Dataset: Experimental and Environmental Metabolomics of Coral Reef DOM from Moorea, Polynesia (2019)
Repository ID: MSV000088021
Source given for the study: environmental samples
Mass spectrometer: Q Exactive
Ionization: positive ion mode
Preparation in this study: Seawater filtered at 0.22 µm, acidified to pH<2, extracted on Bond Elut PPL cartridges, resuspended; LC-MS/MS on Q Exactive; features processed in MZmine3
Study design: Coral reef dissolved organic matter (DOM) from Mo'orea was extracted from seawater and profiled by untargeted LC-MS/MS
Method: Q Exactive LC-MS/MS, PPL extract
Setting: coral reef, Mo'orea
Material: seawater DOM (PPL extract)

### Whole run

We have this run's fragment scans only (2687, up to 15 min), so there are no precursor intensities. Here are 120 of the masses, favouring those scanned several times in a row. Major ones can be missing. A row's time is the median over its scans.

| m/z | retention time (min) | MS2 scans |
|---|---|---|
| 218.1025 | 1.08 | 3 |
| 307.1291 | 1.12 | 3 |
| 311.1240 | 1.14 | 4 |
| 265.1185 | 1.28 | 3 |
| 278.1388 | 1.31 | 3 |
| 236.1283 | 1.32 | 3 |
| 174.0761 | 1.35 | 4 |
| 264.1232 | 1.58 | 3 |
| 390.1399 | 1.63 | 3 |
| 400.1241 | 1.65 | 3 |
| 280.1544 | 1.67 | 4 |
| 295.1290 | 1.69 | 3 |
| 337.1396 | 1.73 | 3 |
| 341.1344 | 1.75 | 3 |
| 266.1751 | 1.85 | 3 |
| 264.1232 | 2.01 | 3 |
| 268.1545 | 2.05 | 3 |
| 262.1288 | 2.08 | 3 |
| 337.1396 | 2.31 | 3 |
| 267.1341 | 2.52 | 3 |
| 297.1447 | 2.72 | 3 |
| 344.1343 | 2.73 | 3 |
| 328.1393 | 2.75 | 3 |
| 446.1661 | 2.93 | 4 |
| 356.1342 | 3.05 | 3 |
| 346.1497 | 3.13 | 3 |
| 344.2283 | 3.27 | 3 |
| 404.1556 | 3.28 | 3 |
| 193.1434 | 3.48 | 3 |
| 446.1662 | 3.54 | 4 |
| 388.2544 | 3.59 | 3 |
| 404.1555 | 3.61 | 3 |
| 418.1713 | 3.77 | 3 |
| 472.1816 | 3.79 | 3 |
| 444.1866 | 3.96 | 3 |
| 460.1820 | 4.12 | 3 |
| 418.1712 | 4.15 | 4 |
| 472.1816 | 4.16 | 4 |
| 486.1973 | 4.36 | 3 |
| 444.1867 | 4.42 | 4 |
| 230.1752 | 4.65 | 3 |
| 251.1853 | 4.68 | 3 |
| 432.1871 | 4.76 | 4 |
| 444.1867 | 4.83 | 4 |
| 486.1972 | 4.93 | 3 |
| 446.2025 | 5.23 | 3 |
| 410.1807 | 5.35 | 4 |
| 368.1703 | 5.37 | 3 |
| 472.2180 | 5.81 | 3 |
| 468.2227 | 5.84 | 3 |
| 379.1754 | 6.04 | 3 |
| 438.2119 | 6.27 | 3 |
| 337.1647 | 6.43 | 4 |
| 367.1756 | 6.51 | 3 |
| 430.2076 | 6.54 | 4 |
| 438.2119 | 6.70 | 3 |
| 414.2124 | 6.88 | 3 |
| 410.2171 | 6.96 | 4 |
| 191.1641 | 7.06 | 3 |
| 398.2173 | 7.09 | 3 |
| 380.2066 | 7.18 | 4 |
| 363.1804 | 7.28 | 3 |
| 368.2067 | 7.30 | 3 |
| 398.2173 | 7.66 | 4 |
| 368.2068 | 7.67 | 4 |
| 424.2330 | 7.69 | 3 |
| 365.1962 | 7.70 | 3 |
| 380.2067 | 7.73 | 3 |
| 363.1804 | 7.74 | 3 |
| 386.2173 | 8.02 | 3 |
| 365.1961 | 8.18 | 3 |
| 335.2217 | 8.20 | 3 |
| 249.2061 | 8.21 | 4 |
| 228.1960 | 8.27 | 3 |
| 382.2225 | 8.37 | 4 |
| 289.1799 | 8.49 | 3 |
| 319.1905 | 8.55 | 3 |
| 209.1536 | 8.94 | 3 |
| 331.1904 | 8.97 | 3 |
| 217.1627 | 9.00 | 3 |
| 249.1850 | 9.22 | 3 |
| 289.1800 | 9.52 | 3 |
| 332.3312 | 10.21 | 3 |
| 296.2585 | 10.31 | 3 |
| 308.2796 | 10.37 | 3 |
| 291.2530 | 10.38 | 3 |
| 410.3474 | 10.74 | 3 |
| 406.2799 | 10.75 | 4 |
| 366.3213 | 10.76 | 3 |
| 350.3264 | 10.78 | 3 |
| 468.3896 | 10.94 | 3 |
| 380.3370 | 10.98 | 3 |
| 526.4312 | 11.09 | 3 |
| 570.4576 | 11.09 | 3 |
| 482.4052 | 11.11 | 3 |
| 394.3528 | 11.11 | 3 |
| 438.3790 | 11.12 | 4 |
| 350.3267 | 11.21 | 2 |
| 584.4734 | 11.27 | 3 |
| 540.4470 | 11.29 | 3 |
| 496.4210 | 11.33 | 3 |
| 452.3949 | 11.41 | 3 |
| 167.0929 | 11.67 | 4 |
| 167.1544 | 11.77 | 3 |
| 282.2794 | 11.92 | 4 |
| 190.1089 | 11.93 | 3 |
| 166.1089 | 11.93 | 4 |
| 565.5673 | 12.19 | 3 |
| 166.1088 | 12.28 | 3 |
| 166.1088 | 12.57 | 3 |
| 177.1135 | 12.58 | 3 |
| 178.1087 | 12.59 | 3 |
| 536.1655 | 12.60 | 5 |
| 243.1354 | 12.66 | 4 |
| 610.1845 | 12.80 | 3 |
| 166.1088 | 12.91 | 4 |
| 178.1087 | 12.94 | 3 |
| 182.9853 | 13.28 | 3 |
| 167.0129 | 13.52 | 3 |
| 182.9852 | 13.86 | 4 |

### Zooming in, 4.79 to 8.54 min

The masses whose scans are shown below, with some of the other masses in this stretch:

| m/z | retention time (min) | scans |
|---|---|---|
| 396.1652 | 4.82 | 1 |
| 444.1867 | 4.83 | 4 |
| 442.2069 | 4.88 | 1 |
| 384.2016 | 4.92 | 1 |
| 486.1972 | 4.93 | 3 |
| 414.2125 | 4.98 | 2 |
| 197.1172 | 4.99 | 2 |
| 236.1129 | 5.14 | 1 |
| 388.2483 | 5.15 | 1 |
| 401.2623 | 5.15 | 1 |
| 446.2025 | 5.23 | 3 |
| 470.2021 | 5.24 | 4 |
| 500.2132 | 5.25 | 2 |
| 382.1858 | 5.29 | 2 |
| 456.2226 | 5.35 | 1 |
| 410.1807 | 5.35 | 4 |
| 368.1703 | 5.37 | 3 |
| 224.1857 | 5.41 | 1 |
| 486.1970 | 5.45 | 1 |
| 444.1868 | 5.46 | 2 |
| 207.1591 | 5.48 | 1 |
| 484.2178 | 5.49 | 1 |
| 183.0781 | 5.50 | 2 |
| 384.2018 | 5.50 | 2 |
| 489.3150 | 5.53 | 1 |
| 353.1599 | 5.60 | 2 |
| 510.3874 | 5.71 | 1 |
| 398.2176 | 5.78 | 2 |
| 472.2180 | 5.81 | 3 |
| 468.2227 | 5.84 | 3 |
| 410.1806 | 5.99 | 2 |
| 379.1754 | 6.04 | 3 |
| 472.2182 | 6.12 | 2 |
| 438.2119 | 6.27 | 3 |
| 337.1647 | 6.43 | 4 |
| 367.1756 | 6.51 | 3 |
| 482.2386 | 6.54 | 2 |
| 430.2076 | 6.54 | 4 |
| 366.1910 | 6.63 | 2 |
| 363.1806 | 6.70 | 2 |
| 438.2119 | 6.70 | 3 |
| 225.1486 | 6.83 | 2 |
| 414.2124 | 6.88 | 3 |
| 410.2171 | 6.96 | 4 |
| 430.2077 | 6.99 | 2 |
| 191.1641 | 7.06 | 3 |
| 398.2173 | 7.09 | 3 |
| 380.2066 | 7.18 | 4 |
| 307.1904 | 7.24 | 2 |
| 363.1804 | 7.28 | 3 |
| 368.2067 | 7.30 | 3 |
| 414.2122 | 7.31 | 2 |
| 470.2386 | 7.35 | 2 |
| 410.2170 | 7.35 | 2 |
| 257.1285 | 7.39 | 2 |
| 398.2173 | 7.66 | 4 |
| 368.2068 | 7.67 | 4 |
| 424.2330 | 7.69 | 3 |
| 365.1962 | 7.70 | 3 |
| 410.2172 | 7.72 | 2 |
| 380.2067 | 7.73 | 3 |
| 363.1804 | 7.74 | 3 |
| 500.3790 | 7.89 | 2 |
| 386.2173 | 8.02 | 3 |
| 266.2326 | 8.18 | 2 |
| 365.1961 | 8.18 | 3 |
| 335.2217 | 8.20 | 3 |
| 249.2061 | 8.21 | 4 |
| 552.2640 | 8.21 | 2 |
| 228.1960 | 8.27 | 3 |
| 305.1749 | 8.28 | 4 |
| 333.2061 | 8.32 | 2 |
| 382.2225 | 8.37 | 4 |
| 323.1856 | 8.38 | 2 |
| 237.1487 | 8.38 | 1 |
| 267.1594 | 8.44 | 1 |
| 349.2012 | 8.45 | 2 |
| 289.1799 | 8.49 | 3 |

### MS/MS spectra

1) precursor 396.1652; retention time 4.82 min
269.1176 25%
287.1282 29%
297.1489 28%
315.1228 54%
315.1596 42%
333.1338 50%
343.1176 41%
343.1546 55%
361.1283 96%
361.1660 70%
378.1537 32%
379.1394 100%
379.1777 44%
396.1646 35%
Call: Likely formula C19H22O8 ([M+NH4]+, ion C19H26NO8+).
Fragment ions:
  269.1176 C17H17O3+
  287.1282 C17H19O4+ (loss of C2H7NO4)
  315.1228 C18H19O5+
  333.1338 C18H21O6+ (loss of CH5NO2)
  343.1176 C19H19O6+ (loss of 2 H2O + NH3)
  361.1283 C19H21O7+ (loss of H2O + NH3)
  379.1394 C19H23O8+ (loss of NH3)
  396.1646 precursor

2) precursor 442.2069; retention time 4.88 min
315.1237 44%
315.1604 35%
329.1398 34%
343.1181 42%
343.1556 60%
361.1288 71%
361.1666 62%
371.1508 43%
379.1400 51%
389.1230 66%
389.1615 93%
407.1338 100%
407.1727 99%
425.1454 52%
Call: Likely formula C21H28O9 ([M+NH4]+, ion C21H32NO9+).

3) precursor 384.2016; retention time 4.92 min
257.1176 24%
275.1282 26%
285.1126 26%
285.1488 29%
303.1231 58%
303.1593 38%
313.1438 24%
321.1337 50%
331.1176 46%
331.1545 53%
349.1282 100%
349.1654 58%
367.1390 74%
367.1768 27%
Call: Likely formula C19H26O7 ([M+NH4]+, ion C19H30NO7+).
Fragment ions:
  257.1176 C16H17O3+
  275.1282 C16H19O4+
  285.1126 C17H17O4+
  285.1488 C18H21O3+
  303.1231 C17H19O5+
  303.1593 C18H23O4+
  313.1438 C19H21O4+
  321.1337 C17H21O6+
  331.1545 C19H23O5+ (loss of 2 H2O + NH3)
  349.1654 C19H25O6+ (loss of H2O + NH3)

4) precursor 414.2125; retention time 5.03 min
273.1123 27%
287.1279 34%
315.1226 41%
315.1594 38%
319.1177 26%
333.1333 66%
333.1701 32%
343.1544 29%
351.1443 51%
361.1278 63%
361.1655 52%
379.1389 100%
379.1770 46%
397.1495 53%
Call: Likely formula C20H28O8 ([M+NH4]+, ion C20H32NO8+).
Fragment ions:
  287.1279 C17H19O4+
  315.1226 C18H19O5+
  315.1594 C19H23O4+
  319.1177 C17H19O6+
  333.1333 C18H21O6+
  333.1701 C19H25O5+
  343.1544 C20H23O5+
  351.1443 C18H23O7+
  361.1655 C20H25O6+ (loss of 2 H2O + NH3)

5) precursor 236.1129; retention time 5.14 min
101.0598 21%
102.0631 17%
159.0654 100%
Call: [M+NH4]+ of C9H14O6, probably triacetin, CC(=O)OCC(COC(C)=O)OC(C)=O.
Fragment ions:
  101.0598 C5H9O2+ (loss of C4H9NO4)
  159.0654 C7H11O4+ (loss of C2H7NO2)
Ranked candidates for C9H14O6 [M+NH4]+:
  triacetin, CC(=O)OCC(COC(C)=O)OC(C)=O 0.73
  1,1-diacetyloxypropan-2-yl acetate, CC(=O)OC(C)C(OC(C)=O)OC(C)=O 0.06
  not listed 0.21

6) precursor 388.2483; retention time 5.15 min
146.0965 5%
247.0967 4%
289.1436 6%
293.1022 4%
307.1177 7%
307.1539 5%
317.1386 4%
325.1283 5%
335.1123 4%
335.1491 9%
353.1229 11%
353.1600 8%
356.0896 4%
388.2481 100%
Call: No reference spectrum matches. Formula: undetermined. Small ions: 146.0965 C10H12N+.

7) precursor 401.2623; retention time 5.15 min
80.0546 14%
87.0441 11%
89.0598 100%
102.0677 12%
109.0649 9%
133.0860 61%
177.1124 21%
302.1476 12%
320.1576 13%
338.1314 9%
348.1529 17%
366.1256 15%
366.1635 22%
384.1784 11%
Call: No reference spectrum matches. Formula: undetermined. Small ions: 133.0860 C6H13O3+, 109.0649 C7H9O+, 89.0598 C4H9O2+, 87.0441 C4H7O2+.

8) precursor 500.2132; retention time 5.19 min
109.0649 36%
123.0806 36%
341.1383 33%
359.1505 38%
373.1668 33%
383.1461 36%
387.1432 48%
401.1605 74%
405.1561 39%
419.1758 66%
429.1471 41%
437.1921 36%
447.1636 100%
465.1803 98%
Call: Likely formula C23H30O11 ([M+NH4]+, ion C23H34NO11+).

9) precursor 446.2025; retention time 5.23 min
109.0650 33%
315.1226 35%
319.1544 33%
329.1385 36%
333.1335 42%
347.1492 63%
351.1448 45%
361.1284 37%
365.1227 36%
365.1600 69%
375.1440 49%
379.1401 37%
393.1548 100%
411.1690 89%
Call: Likely formula C20H28O10 ([M+NH4]+, ion C20H32NO10+).
Fragment ions:
  109.0650 C7H9O+
  315.1226 C18H19O5+
  319.1544 C18H23O5+
  329.1385 C19H21O5+
  333.1335 C18H21O6+
  347.1492 C19H23O6+
  351.1448 C18H23O7+
  361.1284 C19H21O7+
  365.1227 C18H21O8+
  365.1600 C19H25O7+
  375.1440 C20H23O7+
  379.1401 C19H23O8+
  393.1548 C20H25O8+ (loss of 2 H2O + NH3)

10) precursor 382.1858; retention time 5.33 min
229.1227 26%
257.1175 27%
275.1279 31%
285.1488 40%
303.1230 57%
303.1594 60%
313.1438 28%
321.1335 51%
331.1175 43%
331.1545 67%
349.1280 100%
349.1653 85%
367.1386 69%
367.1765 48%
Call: Ion formula probably C19H28NO7+.
Fragment ions:
  229.1227 C15H17O2+ (loss of C4H11NO5)
  257.1175 C16H17O3+
  275.1279 C16H19O4+ (loss of C3H9NO3)
  285.1488 C18H21O3+
  303.1230 C17H19O5+
  303.1594 C18H23O4+ (loss of CH5NO3)
  321.1335 C17H21O6+ (loss of C2H7NO)

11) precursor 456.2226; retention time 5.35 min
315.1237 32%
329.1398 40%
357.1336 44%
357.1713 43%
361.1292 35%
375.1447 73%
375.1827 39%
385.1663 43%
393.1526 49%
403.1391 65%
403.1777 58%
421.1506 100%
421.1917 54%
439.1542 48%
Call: Likely formula C22H30O9 ([M+NH4]+, ion C22H34NO9+).

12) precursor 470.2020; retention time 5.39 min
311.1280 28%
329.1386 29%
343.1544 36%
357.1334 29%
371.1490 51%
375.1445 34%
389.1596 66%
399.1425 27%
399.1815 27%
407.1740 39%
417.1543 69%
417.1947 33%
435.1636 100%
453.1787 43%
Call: Likely formula C22H28O10 ([M+NH4]+, ion C22H32NO10+).
Fragment ions:
  311.1280 C19H19O4+
  329.1386 C19H21O5+
  343.1544 C20H23O5+
  357.1334 C20H21O6+
  371.1490 C21H23O6+
  375.1445 C20H23O7+
  389.1596 C21H25O7+
  417.1543 C22H25O8+ (loss of 2 H2O + NH3)

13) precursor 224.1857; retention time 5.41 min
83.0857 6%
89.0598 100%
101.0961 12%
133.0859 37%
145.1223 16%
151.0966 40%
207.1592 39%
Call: [M+NH4]+ of C10H22O4: Triethylene glycol monobutyl ether, CCCCOCCOCCOCCO. Likely class: Organooxygen compounds.
Fragment ions:
  83.0857 C6H11+
  89.0598 C4H9O2+ from *CCOCCO
  101.0961 C6H13O+ from *CCOCCCC
  145.1223 C8H17O2+ from *CCOCCOCCCC
  151.0966 C6H15O4+ from *OCCOCCOCCO
  207.1592 C10H23O4+ (loss of NH3)
Ranked candidates for C10H22O4 [M+NH4]+:
  Triethylene glycol monobutyl ether, CCCCOCCOCCOCCO 0.96
  not listed 0.04

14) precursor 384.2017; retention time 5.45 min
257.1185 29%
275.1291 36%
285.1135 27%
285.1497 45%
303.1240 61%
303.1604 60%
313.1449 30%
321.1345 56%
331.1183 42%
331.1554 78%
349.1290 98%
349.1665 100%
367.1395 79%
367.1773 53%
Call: Likely formula C19H26O7 ([M+NH4]+, ion C19H30NO7+).

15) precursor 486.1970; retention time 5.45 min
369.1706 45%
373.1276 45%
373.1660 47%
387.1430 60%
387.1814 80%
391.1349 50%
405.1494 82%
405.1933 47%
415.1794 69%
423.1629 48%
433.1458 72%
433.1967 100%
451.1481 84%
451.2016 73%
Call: Composition C22H32NO11+; not identified further. A better scan would help confirm this.

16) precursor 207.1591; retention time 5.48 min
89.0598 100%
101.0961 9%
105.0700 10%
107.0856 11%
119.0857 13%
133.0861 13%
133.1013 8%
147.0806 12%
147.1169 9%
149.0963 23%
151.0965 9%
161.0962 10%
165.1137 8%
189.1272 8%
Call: Comes out with scan 13, and the two masses fit one molecule, C10H22O4, as [M+NH4]+ there and [M+H]+ here. [M+H]+ of C10H22O4; a weak lead is Triethylene glycol monobutyl ether, CCCCOCCOCCOCCO or something close to it.
Fragment ions:
  89.0598 C4H9O2+ (loss of C6H14O2)
  101.0961 C6H13O+ (loss of C4H10O3)
  105.0700 C8H9+
  107.0856 C8H11+
  119.0857 C9H11+
  133.0861 C6H13O3+ (loss of C4H10O)
  151.0965 C6H15O4+ (loss of C4H8)

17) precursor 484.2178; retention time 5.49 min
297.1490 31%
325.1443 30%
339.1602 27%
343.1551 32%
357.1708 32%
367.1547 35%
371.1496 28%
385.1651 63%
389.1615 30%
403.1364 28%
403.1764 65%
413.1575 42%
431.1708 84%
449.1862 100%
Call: Likely formula C23H30O10 ([M+NH4]+, ion C23H34NO10+).
Fragment ions:
  325.1443 C20H21O4+
  339.1602 C21H23O4+
  343.1551 C20H23O5+
  357.1708 C21H25O5+
  367.1547 C22H23O5+
  371.1496 C21H23O6+
  385.1651 C22H25O6+
  403.1764 C22H27O7+
  431.1708 C23H27O8+ (loss of 2 H2O + NH3)

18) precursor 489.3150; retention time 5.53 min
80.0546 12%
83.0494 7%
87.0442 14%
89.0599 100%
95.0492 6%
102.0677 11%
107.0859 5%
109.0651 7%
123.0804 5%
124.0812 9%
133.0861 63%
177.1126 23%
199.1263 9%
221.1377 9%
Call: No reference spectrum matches. Formula: undetermined. Small ions: 133.0861 C6H13O3+, 123.0804 C8H11O+, 109.0651 C7H9O+, 107.0859 C8H11+, 95.0492 C6H7O+, 89.0599 C4H9O2+, 87.0442 C4H7O2+, 83.0494 C5H7O+.

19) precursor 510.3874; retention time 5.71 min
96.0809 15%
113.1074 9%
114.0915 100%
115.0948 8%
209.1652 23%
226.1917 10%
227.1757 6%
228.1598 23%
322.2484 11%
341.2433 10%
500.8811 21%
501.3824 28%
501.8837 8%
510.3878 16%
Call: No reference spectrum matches. Formula: undetermined. Small ions: 114.0915 C6H12NO+, 113.1074 C6H13N2+, 96.0809 C6H10N+.

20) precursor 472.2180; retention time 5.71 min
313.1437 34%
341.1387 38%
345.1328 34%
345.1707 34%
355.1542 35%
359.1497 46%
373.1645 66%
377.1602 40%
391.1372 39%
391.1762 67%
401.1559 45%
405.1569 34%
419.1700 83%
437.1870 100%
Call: Composition C22H34NO10+; not identified further.
Fragment ions:
  313.1437 C19H21O4+
  341.1387 C20H21O5+
  345.1328 C19H21O6+
  345.1707 C20H25O5+
  355.1542 C21H23O5+
  359.1497 C20H23O6+
  373.1645 C21H25O6+
  377.1602 C20H25O7+
  391.1762 C21H27O7+
  419.1700 C22H27O8+ (loss of 2 H2O + NH3)

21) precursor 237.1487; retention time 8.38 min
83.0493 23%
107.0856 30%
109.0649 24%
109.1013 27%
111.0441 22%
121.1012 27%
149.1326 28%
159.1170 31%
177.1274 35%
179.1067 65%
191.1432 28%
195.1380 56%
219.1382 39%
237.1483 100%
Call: Likely formula C14H20O3 ([M+H]+, ion C14H21O3+).
Fragment ions:
  83.0493 C5H7O+ (loss of C9H14O2)
  107.0856 C8H11+ (loss of C6H10O3)
  109.0649 C7H9O+ (loss of C7H12O2)
  109.1013 C8H13+ (loss of C6H8O3)
  111.0441 C6H7O2+ (loss of C8H14O)
  121.1012 C9H13+ (loss of C5H8O3)
  149.1326 C11H17+ (loss of C3H4O3)
  159.1170 C12H15+ (loss of C2H6O3)
  177.1274 C12H17O+ (loss of C2H4O2)
  179.1067 C11H15O2+ (loss of C3H6O)
  191.1432 C13H19O+ (loss of CH2O2)
  195.1380 C12H19O2+ (loss of C2H2O)
  219.1382 C14H19O2+ (loss of H2O)
  237.1483 precursor

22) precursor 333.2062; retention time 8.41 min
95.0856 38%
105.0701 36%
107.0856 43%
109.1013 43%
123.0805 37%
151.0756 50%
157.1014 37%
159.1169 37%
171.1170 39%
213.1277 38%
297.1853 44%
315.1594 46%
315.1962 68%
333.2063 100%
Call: Composition C20H29O4+; not identified further.
Fragment ions:
  95.0856 C7H11+
  105.0701 C8H9+
  107.0856 C8H11+
  109.1013 C8H13+
  123.0805 C8H11O+
  151.0756 C9H11O2+ (loss of C11H18O2)
  157.1014 C12H13+ (loss of C8H16O4)
  159.1169 C12H15+ (loss of C8H14O4)
  171.1170 C13H15+ (loss of C7H14O4)
  213.1277 C15H17O+ (loss of C5H12O3)
  297.1853 C20H25O2+ (loss of 2 H2O)
  315.1962 C20H27O3+ (loss of H2O)
  333.2063 precursor

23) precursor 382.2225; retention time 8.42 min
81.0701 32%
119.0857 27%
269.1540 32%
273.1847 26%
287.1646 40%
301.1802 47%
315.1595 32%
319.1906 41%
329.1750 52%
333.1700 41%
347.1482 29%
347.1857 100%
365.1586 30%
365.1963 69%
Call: Likely formula C20H28O6 ([M+NH4]+, ion C20H32NO6+).
Fragment ions:
  81.0701 C6H9+
  119.0857 C9H11+
  269.1540 C18H21O2+
  273.1847 C18H25O2+ (loss of C2H7NO4)
  287.1646 C18H23O3+
  301.1802 C19H25O3+
  315.1595 C19H23O4+
  319.1906 C19H27O4+ (loss of CH5NO2)
  329.1750 C20H25O4+ (loss of 2 H2O + NH3)
  333.1700 C19H25O5+
  347.1857 C20H27O5+ (loss of H2O + NH3)
  365.1963 C20H29O6+ (loss of NH3)

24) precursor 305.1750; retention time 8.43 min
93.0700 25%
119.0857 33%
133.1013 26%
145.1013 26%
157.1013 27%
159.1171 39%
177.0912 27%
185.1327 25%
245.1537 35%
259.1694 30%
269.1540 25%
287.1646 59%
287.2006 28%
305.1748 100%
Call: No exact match. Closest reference: parthenolide, C=C1C(=O)OC2C1CCC(C)=CCCC1(C)OC21 ([M+H]+ 249.1485), shifted by +56.0262 (+C3H4O). Ion C18H25O4+, neutral C18H24O4. The link is tentative.
Fragment ions:
  93.0700 C7H9+
  119.0857 C9H11+ (loss of C9H14O4)
  133.1013 C10H13+ (loss of C8H12O4)
  145.1013 C11H13+ (loss of C7H12O4)
  157.1013 C12H13+ (loss of C6H12O4)
  159.1171 C12H15+ (loss of C6H10O4)
  177.0912 C11H13O2+ (loss of C7H12O2)
  185.1327 C14H17+ (loss of C4H8O4)
  245.1537 C16H21O2+ (loss of C2H4O2)
  259.1694 C17H23O2+ (loss of CH2O2)
  269.1540 C18H21O2+ (loss of 2 H2O)
  287.1646 C18H23O3+ (loss of H2O)
  305.1748 precursor

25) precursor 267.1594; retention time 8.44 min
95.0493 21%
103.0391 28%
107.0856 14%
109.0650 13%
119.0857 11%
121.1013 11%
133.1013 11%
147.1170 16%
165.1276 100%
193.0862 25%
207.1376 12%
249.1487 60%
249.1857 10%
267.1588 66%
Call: Composition C15H23O4+; not identified further.
Fragment ions:
  95.0493 C6H7O+ (loss of C9H16O3)
  103.0391 C4H7O3+ (loss of C11H16O)
  107.0856 C8H11+ (loss of C7H12O4)
  109.0650 C7H9O+ (loss of C8H14O3)
  119.0857 C9H11+ (loss of C6H12O4)
  121.1013 C9H13+ (loss of C6H10O4)
  133.1013 C10H13+ (loss of C5H10O4)
  147.1170 C11H15+ (loss of C4H8O4)
  165.1276 C11H17O+ (loss of C4H6O3)
  193.0862 C11H13O3+ (loss of C4H10O)
  207.1376 C13H19O2+ (loss of C2H4O2)
  249.1487 C15H21O3+ (loss of H2O)
  267.1588 precursor

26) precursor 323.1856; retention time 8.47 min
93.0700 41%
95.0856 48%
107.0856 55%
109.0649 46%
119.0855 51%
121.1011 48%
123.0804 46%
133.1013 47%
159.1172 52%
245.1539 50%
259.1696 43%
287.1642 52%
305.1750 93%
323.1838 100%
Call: Composition C18H27O5+; not identified further.
Fragment ions:
  93.0700 C7H9+
  95.0856 C7H11+
  107.0856 C8H11+
  109.0649 C7H9O+
  119.0855 C9H11+
  121.1011 C9H13+
  123.0804 C8H11O+
  133.1013 C10H13+ (loss of C8H14O5)
  159.1172 C12H15+ (loss of C6H12O5)
  245.1539 C16H21O2+ (loss of C2H6O3)
  259.1696 C17H23O2+ (loss of CH2O2 + H2O)
  287.1642 C18H23O3+ (loss of 2 H2O)
  305.1750 C18H25O4+ (loss of H2O)
  323.1838 precursor

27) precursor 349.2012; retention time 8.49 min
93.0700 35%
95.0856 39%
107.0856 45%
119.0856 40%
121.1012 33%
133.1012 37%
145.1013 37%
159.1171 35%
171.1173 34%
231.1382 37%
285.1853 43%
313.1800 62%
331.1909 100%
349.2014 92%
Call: Composition C20H29O5+; not identified further.
Fragment ions:
  93.0700 C7H9+
  95.0856 C7H11+
  107.0856 C8H11+
  119.0856 C9H11+
  121.1012 C9H13+
  133.1012 C10H13+
  145.1013 C11H13+
  159.1171 C12H15+ (loss of C8H14O5)
  171.1173 C13H15+ (loss of C7H14O5)
  231.1382 C15H19O2+ (loss of C5H10O3)
  285.1853 C19H25O2+ (loss of CH2O2 + H2O)
  313.1800 C20H25O3+ (loss of 2 H2O)
  331.1909 C20H27O4+ (loss of H2O)
  349.2014 precursor

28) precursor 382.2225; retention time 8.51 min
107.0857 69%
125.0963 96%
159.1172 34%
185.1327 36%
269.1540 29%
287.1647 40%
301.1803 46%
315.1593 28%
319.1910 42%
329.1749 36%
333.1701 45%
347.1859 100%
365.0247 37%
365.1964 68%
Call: Likely formula C20H28O6 ([M+NH4]+, ion C20H32NO6+).
Fragment ions:
  107.0857 C8H11+
  125.0963 C8H13O+
  159.1172 C12H15+
  185.1327 C14H17+ (loss of C6H15NO6)
  269.1540 C18H21O2+
  287.1647 C18H23O3+
  301.1803 C19H25O3+
  315.1593 C19H23O4+
  319.1910 C19H27O4+ (loss of CH5NO2)
  329.1749 C20H25O4+ (loss of 2 H2O + NH3)
  333.1701 C19H25O5+
  347.1859 C20H27O5+ (loss of H2O + NH3)
  365.1964 C20H29O6+ (loss of NH3)

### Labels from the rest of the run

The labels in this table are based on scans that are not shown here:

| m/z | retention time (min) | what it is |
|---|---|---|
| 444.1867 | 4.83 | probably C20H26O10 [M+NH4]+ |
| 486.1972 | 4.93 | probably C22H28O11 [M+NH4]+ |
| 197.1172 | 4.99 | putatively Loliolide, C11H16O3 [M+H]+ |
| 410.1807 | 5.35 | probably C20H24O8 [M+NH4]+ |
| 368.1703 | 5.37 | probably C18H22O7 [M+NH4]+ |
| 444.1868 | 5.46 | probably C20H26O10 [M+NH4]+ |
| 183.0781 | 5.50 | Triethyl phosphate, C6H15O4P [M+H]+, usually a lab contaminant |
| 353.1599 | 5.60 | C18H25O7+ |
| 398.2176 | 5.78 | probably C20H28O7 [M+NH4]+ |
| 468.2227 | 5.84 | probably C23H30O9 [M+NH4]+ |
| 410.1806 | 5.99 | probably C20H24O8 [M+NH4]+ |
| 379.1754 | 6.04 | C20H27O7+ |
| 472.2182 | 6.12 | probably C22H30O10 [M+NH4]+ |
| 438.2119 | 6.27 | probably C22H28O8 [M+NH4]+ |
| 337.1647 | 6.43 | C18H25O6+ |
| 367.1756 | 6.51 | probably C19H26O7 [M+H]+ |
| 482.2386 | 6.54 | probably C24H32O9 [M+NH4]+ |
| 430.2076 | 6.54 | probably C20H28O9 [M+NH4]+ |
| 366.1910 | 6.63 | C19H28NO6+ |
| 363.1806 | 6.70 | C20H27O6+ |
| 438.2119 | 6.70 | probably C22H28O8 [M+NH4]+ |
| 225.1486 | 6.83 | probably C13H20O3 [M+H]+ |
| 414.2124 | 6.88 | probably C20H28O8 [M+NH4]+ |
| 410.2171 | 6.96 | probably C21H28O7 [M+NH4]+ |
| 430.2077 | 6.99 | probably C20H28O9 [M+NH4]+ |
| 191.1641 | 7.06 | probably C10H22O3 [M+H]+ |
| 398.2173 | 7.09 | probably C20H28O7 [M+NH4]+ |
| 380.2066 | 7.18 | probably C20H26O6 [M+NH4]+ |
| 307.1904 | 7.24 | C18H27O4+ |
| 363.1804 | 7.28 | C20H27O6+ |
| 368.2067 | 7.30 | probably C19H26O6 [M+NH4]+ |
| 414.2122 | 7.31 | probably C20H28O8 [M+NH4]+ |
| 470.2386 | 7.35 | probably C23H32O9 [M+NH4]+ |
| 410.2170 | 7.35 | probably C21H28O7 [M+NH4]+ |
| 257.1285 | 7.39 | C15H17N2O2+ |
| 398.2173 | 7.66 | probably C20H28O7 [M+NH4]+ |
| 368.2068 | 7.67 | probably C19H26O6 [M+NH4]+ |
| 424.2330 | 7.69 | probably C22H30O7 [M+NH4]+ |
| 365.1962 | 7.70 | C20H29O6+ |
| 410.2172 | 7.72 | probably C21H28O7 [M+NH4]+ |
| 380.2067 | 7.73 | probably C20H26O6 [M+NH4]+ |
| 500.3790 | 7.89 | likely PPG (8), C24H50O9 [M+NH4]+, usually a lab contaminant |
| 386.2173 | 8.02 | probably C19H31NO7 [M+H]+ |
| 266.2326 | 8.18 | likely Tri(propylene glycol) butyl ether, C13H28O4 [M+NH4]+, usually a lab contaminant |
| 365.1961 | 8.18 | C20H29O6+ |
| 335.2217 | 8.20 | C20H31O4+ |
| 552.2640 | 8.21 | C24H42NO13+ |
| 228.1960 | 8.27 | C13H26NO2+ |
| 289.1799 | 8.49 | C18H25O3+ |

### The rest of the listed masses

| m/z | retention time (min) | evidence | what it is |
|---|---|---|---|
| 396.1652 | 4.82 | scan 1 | probably C19H22O8 [M+NH4]+ |
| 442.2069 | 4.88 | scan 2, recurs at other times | probably C21H28O9 [M+NH4]+ (perhaps background, or a peak's tail) |
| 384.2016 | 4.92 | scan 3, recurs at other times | probably C19H26O7 [M+NH4]+ (perhaps background, or a peak's tail) |
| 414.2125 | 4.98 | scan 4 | probably C20H28O8 [M+NH4]+ |
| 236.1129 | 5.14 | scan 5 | likely triacetin, C9H14O6 [M+NH4]+ |
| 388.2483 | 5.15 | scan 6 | unlabelled |
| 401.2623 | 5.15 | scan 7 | unlabelled |
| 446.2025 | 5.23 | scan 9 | probably C20H28O10 [M+NH4]+ |
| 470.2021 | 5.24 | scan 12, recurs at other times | probably C22H28O10 [M+NH4]+ (perhaps background, or a peak's tail) |
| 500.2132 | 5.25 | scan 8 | probably C23H30O11 [M+NH4]+ |
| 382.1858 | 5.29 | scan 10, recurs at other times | tentatively C19H28NO7+ (perhaps background, or a peak's tail) |
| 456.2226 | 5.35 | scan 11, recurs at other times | probably C22H30O9 [M+NH4]+ (perhaps background, or a peak's tail) |
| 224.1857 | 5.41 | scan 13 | Triethylene glycol monobutyl ether, C10H22O4 [M+NH4]+, usually a lab contaminant |
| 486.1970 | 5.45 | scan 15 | probably C22H32NO11+ |
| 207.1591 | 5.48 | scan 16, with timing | probably [M+H]+ of the molecule that gives 224.1857 (Triethylene glycol monobutyl ether), usually a lab contaminant |
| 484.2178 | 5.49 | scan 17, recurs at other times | probably C23H30O10 [M+NH4]+ (perhaps background, or a peak's tail) |
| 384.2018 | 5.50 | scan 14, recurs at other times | probably C19H26O7 [M+NH4]+ (perhaps background, or a peak's tail) |
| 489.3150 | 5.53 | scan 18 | unlabelled |
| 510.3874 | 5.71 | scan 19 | unlabelled |
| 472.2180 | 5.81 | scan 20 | C22H34NO10+ |
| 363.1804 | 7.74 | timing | probably [M+H-H2O]+ of the molecule that gives 398.2173 (C20H28O7) |
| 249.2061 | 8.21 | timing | probably [M+H]+ of the molecule that gives 266.2326 (likely Tri(propylene glycol) butyl ether), usually a lab contaminant |
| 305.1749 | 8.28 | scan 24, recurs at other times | probably C18H24O4 [M+H]+ (perhaps background, or a peak's tail) |
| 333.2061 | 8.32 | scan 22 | C20H29O4+ |
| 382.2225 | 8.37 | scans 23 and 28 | probably C20H28O6 [M+NH4]+ |
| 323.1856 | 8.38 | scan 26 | C18H27O5+ |
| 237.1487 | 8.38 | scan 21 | probably C14H20O3 [M+H]+ |
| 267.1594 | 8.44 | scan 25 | C15H23O4+ |
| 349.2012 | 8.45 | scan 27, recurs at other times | C20H29O5+ (perhaps background, or a peak's tail) |

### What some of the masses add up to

- At 5.41 min, 2 masses probably come from one molecule, Triethylene glycol monobutyl ether (C10H22O4), usually a lab contaminant: 224.1857 [M+NH4]+ and 207.1591 [M+H]+.
- At 7.66 min, 2 masses probably come from one molecule, C20H28O7: 398.2173 [M+NH4]+ and 363.1804 [M+H-H2O]+.
- At 8.18 min, 2 masses probably come from one molecule, likely Tri(propylene glycol) butyl ether (C13H28O4), usually a lab contaminant: 266.2326 [M+NH4]+ and 249.2061 [M+H]+.